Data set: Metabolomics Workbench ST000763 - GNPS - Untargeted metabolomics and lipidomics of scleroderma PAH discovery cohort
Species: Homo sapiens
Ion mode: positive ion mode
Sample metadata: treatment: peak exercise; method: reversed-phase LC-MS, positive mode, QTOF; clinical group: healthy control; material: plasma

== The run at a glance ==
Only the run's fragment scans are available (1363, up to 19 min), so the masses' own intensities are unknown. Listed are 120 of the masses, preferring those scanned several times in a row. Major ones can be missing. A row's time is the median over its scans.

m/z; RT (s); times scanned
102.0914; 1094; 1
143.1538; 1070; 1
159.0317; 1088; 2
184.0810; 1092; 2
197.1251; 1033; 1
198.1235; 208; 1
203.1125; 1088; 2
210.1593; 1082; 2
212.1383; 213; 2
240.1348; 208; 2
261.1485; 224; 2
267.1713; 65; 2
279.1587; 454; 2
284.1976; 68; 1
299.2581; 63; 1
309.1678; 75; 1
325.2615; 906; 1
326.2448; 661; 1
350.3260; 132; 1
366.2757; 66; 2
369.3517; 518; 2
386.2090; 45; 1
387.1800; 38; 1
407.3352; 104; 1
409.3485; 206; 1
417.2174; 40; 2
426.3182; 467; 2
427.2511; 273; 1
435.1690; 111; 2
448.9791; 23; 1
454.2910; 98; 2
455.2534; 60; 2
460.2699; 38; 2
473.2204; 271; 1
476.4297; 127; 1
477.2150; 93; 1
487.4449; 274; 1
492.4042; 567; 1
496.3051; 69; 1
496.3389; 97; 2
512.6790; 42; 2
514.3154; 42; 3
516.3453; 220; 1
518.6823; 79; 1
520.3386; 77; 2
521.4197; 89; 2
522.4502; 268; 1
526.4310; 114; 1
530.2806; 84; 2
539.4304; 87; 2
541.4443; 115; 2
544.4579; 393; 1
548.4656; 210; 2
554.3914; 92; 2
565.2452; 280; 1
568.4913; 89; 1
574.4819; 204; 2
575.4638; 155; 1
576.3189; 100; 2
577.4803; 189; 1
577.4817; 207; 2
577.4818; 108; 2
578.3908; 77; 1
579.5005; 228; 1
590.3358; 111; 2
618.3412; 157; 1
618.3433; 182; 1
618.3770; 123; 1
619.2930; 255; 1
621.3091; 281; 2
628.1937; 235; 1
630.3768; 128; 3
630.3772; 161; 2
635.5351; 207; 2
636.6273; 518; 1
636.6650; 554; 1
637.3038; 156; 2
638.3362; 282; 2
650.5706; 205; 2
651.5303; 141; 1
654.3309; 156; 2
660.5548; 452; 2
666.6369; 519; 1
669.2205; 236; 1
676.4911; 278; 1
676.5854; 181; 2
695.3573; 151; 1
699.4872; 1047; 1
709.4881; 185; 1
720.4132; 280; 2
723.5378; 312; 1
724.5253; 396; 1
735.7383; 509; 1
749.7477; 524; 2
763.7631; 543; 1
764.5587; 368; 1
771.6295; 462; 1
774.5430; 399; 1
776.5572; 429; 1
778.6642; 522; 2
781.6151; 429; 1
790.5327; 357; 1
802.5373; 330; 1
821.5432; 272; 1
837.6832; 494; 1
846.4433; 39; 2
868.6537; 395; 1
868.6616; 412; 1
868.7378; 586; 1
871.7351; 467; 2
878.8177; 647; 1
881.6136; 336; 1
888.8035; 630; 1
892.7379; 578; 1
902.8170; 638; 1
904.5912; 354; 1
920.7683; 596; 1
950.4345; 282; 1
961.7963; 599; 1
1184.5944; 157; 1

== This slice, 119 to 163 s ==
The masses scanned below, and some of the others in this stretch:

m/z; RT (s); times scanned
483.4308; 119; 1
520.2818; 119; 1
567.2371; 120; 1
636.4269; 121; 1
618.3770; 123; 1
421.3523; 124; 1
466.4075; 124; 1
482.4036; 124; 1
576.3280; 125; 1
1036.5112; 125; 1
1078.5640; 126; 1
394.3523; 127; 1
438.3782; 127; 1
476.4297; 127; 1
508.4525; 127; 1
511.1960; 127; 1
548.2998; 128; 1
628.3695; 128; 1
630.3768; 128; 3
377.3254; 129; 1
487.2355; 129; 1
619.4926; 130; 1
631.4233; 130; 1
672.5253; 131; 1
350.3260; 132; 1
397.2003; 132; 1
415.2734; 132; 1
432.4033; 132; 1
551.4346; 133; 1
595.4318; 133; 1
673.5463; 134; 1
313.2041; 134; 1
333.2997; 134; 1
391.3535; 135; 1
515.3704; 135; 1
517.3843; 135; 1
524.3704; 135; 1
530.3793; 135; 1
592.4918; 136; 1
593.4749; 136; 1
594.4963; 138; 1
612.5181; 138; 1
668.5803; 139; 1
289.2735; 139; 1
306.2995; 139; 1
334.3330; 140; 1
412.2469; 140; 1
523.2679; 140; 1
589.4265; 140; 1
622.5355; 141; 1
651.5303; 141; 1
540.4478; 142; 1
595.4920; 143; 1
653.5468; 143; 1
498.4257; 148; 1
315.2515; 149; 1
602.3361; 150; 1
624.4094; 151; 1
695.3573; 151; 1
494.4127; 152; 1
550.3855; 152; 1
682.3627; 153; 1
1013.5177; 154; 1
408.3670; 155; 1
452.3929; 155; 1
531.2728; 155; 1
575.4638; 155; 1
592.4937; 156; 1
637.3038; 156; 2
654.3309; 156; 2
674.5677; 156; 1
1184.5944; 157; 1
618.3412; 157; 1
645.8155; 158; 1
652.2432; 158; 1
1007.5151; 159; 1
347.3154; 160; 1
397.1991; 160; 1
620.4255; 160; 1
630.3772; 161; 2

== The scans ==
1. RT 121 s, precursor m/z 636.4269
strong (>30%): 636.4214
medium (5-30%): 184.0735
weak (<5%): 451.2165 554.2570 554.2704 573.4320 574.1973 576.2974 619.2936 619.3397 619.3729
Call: Tentative composition C32H63NO9P+. This scan alone may not settle the call. (p = 0.79).
Peak formulas, by exact mass:
m/z 184.0735 C5H15NO4P+
m/z 636.4214 C32H63NO9P+ (precursor)

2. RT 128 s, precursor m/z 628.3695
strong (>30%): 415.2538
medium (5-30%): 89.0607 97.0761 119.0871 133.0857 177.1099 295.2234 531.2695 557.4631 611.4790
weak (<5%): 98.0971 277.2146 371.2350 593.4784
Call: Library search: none. No confident formula. Small ions: 97.0761 C5H9N2+, 89.0607 C4H9O2+.

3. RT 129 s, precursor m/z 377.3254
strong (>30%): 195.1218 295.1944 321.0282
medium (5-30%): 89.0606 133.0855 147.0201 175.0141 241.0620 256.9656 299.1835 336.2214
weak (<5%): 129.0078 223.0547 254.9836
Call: Tentative composition C21H45O5+.

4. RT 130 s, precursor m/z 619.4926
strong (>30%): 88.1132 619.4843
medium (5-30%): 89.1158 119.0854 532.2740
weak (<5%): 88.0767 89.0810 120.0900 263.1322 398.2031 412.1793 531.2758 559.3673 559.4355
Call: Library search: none. No confident formula. Small ions: 119.0854 C9H11+, 88.1132 C5H14N+, 88.0767 C4H10NO+.

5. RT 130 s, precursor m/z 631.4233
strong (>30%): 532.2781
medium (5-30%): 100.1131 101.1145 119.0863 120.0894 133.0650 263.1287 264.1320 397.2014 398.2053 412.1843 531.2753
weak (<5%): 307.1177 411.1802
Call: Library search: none. No confident formula. Small ions: 119.0863 C9H11+, 100.1131 C6H14N+.

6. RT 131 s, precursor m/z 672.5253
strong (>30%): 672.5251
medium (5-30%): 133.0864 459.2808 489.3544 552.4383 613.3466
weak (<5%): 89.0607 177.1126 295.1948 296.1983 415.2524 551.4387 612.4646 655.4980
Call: C34H74NO11+; most likely C34H70O11 as [M+NH4]+. No structure assigned. (p = 0.86). Likely class: Organooxygen compounds.
Candidates for C34H70O11 [M+NH4]+, with the chance of each:
CCCCCCCCCCCCCCOCCOCCOCCOCCOCCOCCOCCOCCOCCOCCO 35%
CCCCCCCCCCCCC(C)OCCOCCOCCOCCOCCOCCOCCOCCOCCOCCO (in silico) 5%
other 60%
Peak formulas, by exact mass:
m/z 89.0607 C4H9O2+
m/z 133.0864 C6H13O3+
m/z 177.1126 C8H17O4+
m/z 295.1948 C20H25NO+•
m/z 296.1983 C17H28O4+•
m/z 415.2524 C18H39O10+
m/z 459.2808 C20H43O11+
m/z 552.4383 C33H60O6+•
m/z 612.4646 C31H66NO10+
m/z 655.4980 C34H71O11+
m/z 672.5251 C34H74NO11+ (precursor)

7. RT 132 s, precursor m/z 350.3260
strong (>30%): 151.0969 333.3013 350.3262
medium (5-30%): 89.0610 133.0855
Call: Tentatively 2-[2-(2-tridecoxyethoxy)ethoxy]ethanol, CCCCCCCCCCCCCOCCOCCOCCO or a related isomer (C19H40O4, [M+NH4]+). (p = 0.51).
Peak formulas, by exact mass:
m/z 151.0969 C6H15O4+
m/z 333.3013 C19H41O4+
m/z 350.3262 C19H44NO4+ (precursor)

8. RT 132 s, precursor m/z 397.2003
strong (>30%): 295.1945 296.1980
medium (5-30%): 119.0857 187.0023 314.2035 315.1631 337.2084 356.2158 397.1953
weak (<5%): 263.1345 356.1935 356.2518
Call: Tentative composition C24H29O5+. This scan alone may not settle the call. Much of the strong signal is not assigned to this ion.

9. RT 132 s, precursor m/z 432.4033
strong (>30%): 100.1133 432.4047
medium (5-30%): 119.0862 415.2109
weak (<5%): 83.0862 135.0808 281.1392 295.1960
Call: Tentative composition C25H54NO4+. (p = 0.58).
Peak formulas, by exact mass:
m/z 83.0862 C6H11+
m/z 100.1133 C6H14N+
m/z 119.0862 C9H11+
m/z 135.0808 C9H11O+
m/z 432.4047 C25H54NO4+ (precursor)

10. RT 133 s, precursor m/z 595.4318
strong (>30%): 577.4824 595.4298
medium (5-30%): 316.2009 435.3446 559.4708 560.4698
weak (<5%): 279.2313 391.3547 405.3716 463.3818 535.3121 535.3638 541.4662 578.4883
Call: Tentative composition C36H60NaO5+. This ion alone may not settle the call.

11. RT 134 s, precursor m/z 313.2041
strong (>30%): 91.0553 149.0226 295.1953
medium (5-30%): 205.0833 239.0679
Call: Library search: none. No confident formula. Mass differences fit H2O to 295.1953. Small ions: 91.0553 C7H7+. Often a marker: 91.0553 (benzyl or tropylium); isomers are possible.

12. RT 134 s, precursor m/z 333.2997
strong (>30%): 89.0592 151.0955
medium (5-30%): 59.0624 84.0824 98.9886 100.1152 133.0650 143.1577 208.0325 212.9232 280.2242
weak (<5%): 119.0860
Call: Elutes with scan 7, and together they fit one molecule, C19H40O4, as [M+NH4]+ there and [M+H]+ here. That would make the ion C19H41O4+.
Candidates for C19H40O4 [M+H]+, with the chance of each:
2-[2-(2-tridecoxyethoxy)ethoxy]ethanol, CCCCCCCCCCCCCOCCOCCOCCO 43%
2-[2-[2-(11-methyldodecoxy)ethoxy]ethoxy]ethanol, CC(C)CCCCCCCCCCOCCOCCOCCO 3%
2-[2-(2-tridecan-2-yloxyethoxy)ethoxy]ethanol, CCCCCCCCCCCC(C)OCCOCCOCCO 3%
other 51%
Peak formulas, by exact mass:
m/z 119.0860 C9H11+
m/z 151.0955 C6H15O4+

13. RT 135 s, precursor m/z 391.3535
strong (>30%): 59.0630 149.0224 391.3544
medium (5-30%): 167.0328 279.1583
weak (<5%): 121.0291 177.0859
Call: Ion formula C21H47N2O4+; adduct and structure open. This ion alone may not settle the call.

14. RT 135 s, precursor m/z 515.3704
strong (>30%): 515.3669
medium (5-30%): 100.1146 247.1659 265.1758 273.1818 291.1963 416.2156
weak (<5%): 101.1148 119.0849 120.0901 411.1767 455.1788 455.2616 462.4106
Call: Tentative composition C30H52NaO5+. (p = 0.70).
Peak formulas, by exact mass:
m/z 119.0849 C9H11+
m/z 247.1659 C14H24NaO2+
m/z 265.1758 C14H26NaO3+
m/z 273.1818 C16H26NaO2+
m/z 291.1963 C18H27O3+
m/z 515.3669 C30H52NaO5+ (precursor)

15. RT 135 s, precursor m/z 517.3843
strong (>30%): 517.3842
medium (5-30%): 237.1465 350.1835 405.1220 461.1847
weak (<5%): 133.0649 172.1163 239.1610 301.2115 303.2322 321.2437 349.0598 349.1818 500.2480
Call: Tentative composition C30H54NaO5+.

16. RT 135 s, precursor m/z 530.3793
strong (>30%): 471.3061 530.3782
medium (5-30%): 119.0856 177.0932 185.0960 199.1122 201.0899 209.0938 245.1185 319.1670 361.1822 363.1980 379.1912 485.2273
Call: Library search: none. No confident formula. Mass differences fit C3H9N to 471.3061. Small ions: 119.0856 C9H11+.

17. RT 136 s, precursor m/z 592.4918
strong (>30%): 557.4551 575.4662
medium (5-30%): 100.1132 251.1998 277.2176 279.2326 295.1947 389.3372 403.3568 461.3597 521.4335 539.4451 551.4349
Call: C36H66NO5+; most likely C36H62O5 as [M+NH4]+. No structure assigned. (p = 0.89).
Peak formulas, by exact mass:
m/z 251.1998 C16H27O2+
m/z 277.2176 C18H29O2+
m/z 279.2326 C18H31O2+
m/z 403.3568 C27H47O2+
m/z 461.3597 C29H49O4+
m/z 521.4335 C36H57O2+
m/z 539.4451 C36H59O3+
m/z 557.4551 C36H61O4+
m/z 575.4662 C36H63O5+

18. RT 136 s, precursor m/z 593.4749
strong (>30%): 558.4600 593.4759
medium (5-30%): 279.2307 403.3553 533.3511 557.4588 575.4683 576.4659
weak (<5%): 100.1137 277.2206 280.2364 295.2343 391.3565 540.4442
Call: Tentative composition C36H65O6+. This scan alone may not settle the call.

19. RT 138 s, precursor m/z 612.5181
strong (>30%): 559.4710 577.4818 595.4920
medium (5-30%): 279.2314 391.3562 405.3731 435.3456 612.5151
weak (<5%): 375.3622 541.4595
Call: C36H70NO6+; most likely C36H66O6 as [M+NH4]+. No structure assigned. (p = 0.86).
Peak formulas, by exact mass:
m/z 279.2314 C18H31O2+
m/z 375.3622 C26H47O+
m/z 391.3562 C26H47O2+
m/z 405.3731 C27H49O2+
m/z 541.4595 C36H61O3+
m/z 559.4710 C36H63O4+
m/z 577.4818 C36H65O5+
m/z 595.4920 C36H67O6+
m/z 612.5151 C36H70NO6+ (precursor)

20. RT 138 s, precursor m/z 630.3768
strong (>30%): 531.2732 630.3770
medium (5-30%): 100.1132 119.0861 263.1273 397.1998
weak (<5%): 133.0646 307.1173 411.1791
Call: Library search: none. Tentative formulas, best first: C39H52NO6+ 0.08. Small ions: 119.0861 C9H11+, 100.1132 C6H14N+.

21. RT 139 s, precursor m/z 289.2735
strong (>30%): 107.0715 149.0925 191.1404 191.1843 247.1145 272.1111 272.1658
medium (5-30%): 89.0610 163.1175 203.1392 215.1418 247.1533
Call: Tentative composition C17H37O3+. This scan alone may not settle the call.

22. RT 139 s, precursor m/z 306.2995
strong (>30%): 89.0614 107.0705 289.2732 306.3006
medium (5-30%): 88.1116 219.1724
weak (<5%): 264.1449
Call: Tentative composition C17H40NO3+. This ion alone may not settle the call. (p = 0.72).
Peak formulas, by exact mass:
m/z 107.0705 C4H11O3+
m/z 289.2732 C17H37O3+
m/z 306.3006 C17H40NO3+ (precursor)

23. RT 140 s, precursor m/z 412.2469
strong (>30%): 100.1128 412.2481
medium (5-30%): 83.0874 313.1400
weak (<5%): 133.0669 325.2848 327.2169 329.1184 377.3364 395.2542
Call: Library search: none. Tentative formulas, best first: C18H39NO7P+ 0.42. Small ions: 100.1128 C6H14N+.

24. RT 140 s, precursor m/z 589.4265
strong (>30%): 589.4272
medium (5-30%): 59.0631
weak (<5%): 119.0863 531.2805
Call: Ion formula C30H62NaO9+; adduct and structure open. This ion alone may not settle the call.

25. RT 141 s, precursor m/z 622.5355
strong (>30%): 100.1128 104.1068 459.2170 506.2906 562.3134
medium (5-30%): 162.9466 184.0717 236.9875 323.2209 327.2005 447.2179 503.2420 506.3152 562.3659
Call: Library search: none. No confident formula. Small ions: 104.1068 C5H14NO+, 100.1128 C6H14N+. Often a marker: 104.1068 (choline); isomers are possible.

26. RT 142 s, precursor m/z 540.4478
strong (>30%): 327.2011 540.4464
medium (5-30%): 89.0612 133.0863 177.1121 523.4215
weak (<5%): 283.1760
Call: C28H62NO8+; most likely C28H58O8 as [M+NH4]+. No structure assigned. (p = 0.87).
Candidates for C28H58O8 [M+NH4]+, with the chance of each:
CCCCCCCCCCCCCCOCCOCCOCCOCCOCCOCCOCCO 26%
CCCCCCCCCCCCC(C)OCCOCCOCCOCCOCCOCCOCCO (in silico) 6%
other 68%
Peak formulas, by exact mass:
m/z 283.1760 C12H27O7+
m/z 327.2011 C14H31O8+
m/z 523.4215 C28H59O8+
m/z 540.4464 C28H62NO8+ (precursor)

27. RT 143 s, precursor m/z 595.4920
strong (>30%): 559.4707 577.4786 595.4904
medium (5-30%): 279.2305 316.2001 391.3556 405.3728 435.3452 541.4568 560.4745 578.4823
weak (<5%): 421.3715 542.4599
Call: Appears at about the same time as scan 19, and the two masses fit one molecule, C36H66O6, as [M+NH4]+ there and [M+H]+ here. So this ion is probably C36H67O6+.
Peak formulas, by exact mass:
m/z 279.2305 C18H31O2+
m/z 391.3556 C26H47O2+
m/z 405.3728 C27H49O2+
m/z 435.3452 C27H47O4+
m/z 559.4707 C36H63O4+
m/z 577.4786 C36H65O5+
m/z 595.4904 C36H67O6+ (precursor)

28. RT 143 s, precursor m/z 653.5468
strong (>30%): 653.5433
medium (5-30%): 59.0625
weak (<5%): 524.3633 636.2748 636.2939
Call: Tentative composition C38H73N2O6+. This ion alone may not settle the call.

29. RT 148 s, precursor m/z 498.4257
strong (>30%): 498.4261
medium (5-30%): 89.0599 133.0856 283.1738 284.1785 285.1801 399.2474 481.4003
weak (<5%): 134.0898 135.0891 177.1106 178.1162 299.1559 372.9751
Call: Tentative composition C26H58NO7+. What was isolated is the M+2 isotope of that ion.

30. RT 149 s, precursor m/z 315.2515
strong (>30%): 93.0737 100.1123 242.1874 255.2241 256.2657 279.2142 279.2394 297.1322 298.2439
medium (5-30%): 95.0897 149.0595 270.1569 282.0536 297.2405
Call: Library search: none. No confident formula. Mass differences fit H2O to 297.2405. Small ions: 100.1123 C6H14N+.

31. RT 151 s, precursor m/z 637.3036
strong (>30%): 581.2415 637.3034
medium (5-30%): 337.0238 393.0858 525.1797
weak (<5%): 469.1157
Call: Tentative composition C33H51O8P2+. This ion alone may not settle the call. (p = 0.76).
Peak formulas, by exact mass:
m/z 393.0858 C15H23O8P2+
m/z 469.1157 C21H27O8P2+
m/z 525.1797 C25H35O8P2+
m/z 581.2415 C29H43O8P2+
m/z 637.3034 C33H51O8P2+ (precursor)

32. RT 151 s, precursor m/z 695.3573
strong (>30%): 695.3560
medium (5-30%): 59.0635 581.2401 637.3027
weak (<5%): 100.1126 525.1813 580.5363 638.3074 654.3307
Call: Tentative composition C35H57N2O8P2+. This ion alone may not settle the call. (p = 0.76).
Peak formulas, by exact mass:
m/z 100.1126 C6H14N+
m/z 525.1813 C25H35O8P2+
m/z 581.2401 C29H43O8P2+
m/z 637.3027 C33H51O8P2+
m/z 654.3307 C33H54NO8P2+
m/z 695.3560 C35H57N2O8P2+ (precursor)

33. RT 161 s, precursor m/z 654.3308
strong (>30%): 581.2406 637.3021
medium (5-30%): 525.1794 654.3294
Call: [M+NH4]+ of C33H50O8P2; best candidate, uncertain: CC(C)(C)c1ccc(OP2(=O)OCC3(CO2)COP(=O)(Oc2ccc(C(C)(C)C)cc2C(C)(C)C)OC3)c(C(C)(C)C)c1. (p = 0.63).
Candidates for C33H50O8P2 [M+NH4]+, with the chance of each:
CC(C)(C)c1ccc(OP2(=O)OCC3(CO2)COP(=O)(Oc2ccc(C(C)(C)C)cc2C(C)(C)C)OC3)c(C(C)(C)C)c1 63%
other 37%
Peak formulas, by exact mass:
m/z 525.1794 C25H35O8P2+
m/z 581.2406 C29H43O8P2+
m/z 637.3021 C33H51O8P2+
m/z 654.3294 C33H54NO8P2+ (precursor)

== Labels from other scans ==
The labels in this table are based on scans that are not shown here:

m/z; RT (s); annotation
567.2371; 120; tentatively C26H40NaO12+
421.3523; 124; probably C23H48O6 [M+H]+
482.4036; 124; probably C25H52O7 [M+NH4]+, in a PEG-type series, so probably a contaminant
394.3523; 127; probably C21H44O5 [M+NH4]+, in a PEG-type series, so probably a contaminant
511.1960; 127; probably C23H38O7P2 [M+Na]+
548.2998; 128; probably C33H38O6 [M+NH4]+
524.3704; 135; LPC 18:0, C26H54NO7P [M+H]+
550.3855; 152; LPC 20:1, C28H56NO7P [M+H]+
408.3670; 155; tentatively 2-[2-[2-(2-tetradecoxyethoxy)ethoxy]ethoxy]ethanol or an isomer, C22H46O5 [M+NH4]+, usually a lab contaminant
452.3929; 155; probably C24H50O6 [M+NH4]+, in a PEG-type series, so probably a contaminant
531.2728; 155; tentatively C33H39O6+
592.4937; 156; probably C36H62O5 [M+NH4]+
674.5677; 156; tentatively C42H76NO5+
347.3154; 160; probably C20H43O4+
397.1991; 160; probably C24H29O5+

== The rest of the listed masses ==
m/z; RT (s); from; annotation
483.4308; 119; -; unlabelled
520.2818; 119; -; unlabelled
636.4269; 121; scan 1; tentatively C32H63NO9P+
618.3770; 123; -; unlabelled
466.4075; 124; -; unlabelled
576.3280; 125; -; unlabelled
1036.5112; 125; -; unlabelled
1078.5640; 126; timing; probably [2M+NH4]+ of the molecule that gives 548.2998 (C33H38O6)
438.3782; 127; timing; probably [M+NH4]+ of the molecule that gives 421.3523 (C23H48O6)
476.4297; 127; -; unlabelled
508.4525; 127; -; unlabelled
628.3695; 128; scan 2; unlabelled
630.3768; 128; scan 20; unlabelled
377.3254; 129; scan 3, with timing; probably [M+H]+ of the molecule that gives 394.3523 (C21H44O5), in a PEG-type series, so probably a contaminant
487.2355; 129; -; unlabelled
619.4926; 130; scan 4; unlabelled
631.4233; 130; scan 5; unlabelled
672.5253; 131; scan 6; probably C34H70O11 [M+NH4]+
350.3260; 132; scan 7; tentatively 2-[2-(2-tridecoxyethoxy)ethoxy]ethanol or an isomer, C19H40O4 [M+NH4]+, usually a lab contaminant
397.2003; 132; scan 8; tentatively C24H29O5+ (the spectrum may be mixed)
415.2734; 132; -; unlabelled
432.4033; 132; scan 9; tentatively C25H54NO4+
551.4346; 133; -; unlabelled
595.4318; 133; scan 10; tentatively C36H60NaO5+
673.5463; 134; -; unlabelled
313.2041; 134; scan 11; unlabelled
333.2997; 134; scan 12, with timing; probably [M+H]+ of the molecule that gives 350.3260 (tentatively 2-[2-(2-tridecoxyethoxy)ethoxy]ethanol or an isomer), usually a lab contaminant
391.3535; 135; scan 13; probably C21H47N2O4+
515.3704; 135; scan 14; tentatively C30H52NaO5+
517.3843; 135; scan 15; tentatively C30H54NaO5+
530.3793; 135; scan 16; unlabelled
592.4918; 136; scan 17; probably C36H62O5 [M+NH4]+
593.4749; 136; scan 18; tentatively C36H65O6+
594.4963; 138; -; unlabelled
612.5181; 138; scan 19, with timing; probably [M+NH4]+ of the molecule that gives 595.4920 (C36H66O6)
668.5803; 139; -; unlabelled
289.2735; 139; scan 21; tentatively C17H37O3+
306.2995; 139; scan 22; tentatively C17H40NO3+, in a PEG-type series, so probably a contaminant
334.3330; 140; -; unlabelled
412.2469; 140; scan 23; unlabelled
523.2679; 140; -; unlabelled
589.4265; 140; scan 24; probably C30H62NaO9+
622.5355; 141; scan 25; unlabelled
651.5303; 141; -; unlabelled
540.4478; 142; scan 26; probably C28H58O8 [M+NH4]+, in a PEG-type series, so probably a contaminant
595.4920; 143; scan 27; probably C36H66O6 [M+H]+
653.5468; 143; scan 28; tentatively C38H73N2O6+
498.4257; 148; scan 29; perhaps an isotope peak of C26H58NO7+
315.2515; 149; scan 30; unlabelled
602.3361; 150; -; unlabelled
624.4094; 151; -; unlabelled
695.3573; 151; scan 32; tentatively C35H57N2O8P2+
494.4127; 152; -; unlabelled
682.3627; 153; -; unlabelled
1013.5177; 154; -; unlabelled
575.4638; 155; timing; probably [M+H]+ of the molecule that gives 592.4937 (C36H62O5)
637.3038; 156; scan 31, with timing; probably [M+H]+ of the molecule that gives 654.3309 (C33H50O8P2), usually a lab contaminant
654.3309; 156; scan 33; tentatively CC(C)(C)c1ccc(OP2(=O)OCC3(CO2)COP(=O)(Oc2ccc(C(C)(C)C)cc2C(C)(C)C)OC3)c(C(C)(C)C)c1, C33H50O8P2 [M+NH4]+, usually a lab contaminant
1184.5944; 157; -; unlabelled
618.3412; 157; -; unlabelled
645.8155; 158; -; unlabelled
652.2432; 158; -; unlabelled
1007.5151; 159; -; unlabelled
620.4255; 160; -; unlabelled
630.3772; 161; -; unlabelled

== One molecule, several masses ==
- At 124 s, 2 masses probably come from one molecule, C23H48O6: 421.3523 [M+H]+ and 438.3782 [M+NH4]+.
- At 127 s, 2 masses probably come from one molecule, C21H44O5, in a PEG-type series, so probably a contaminant: 394.3523 [M+NH4]+ and 377.3254 [M+H]+.
- At 128 s, 2 masses probably come from one molecule, C33H38O6: 548.2998 [M+NH4]+ and 1078.5640 [2M+NH4]+.
- At 132 s, 2 masses probably come from one molecule, tentatively 2-[2-(2-tridecoxyethoxy)ethoxy]ethanol or an isomer (C19H40O4), usually a lab contaminant: 350.3260 [M+NH4]+ and 333.2997 [M+H]+.
- At 143 s, 2 masses probably come from one molecule, C36H66O6: 595.4920 [M+H]+ and 612.5181 [M+NH4]+.
- At 156 s, 2 masses probably come from one molecule, C36H62O5: 592.4937 [M+NH4]+ and 575.4638 [M+H]+.
- At 156 s, 2 masses probably come from one molecule, tentatively CC(C)(C)c1ccc(OP2(=O)OCC3(CO2)COP(=O)(Oc2ccc(C(C)(C)C)cc2C(C)(C)C)OC3)c(C(C)(C)C)c1 (C33H50O8P2), usually a lab contaminant: 654.3309 [M+NH4]+ and 637.3038 [M+H]+.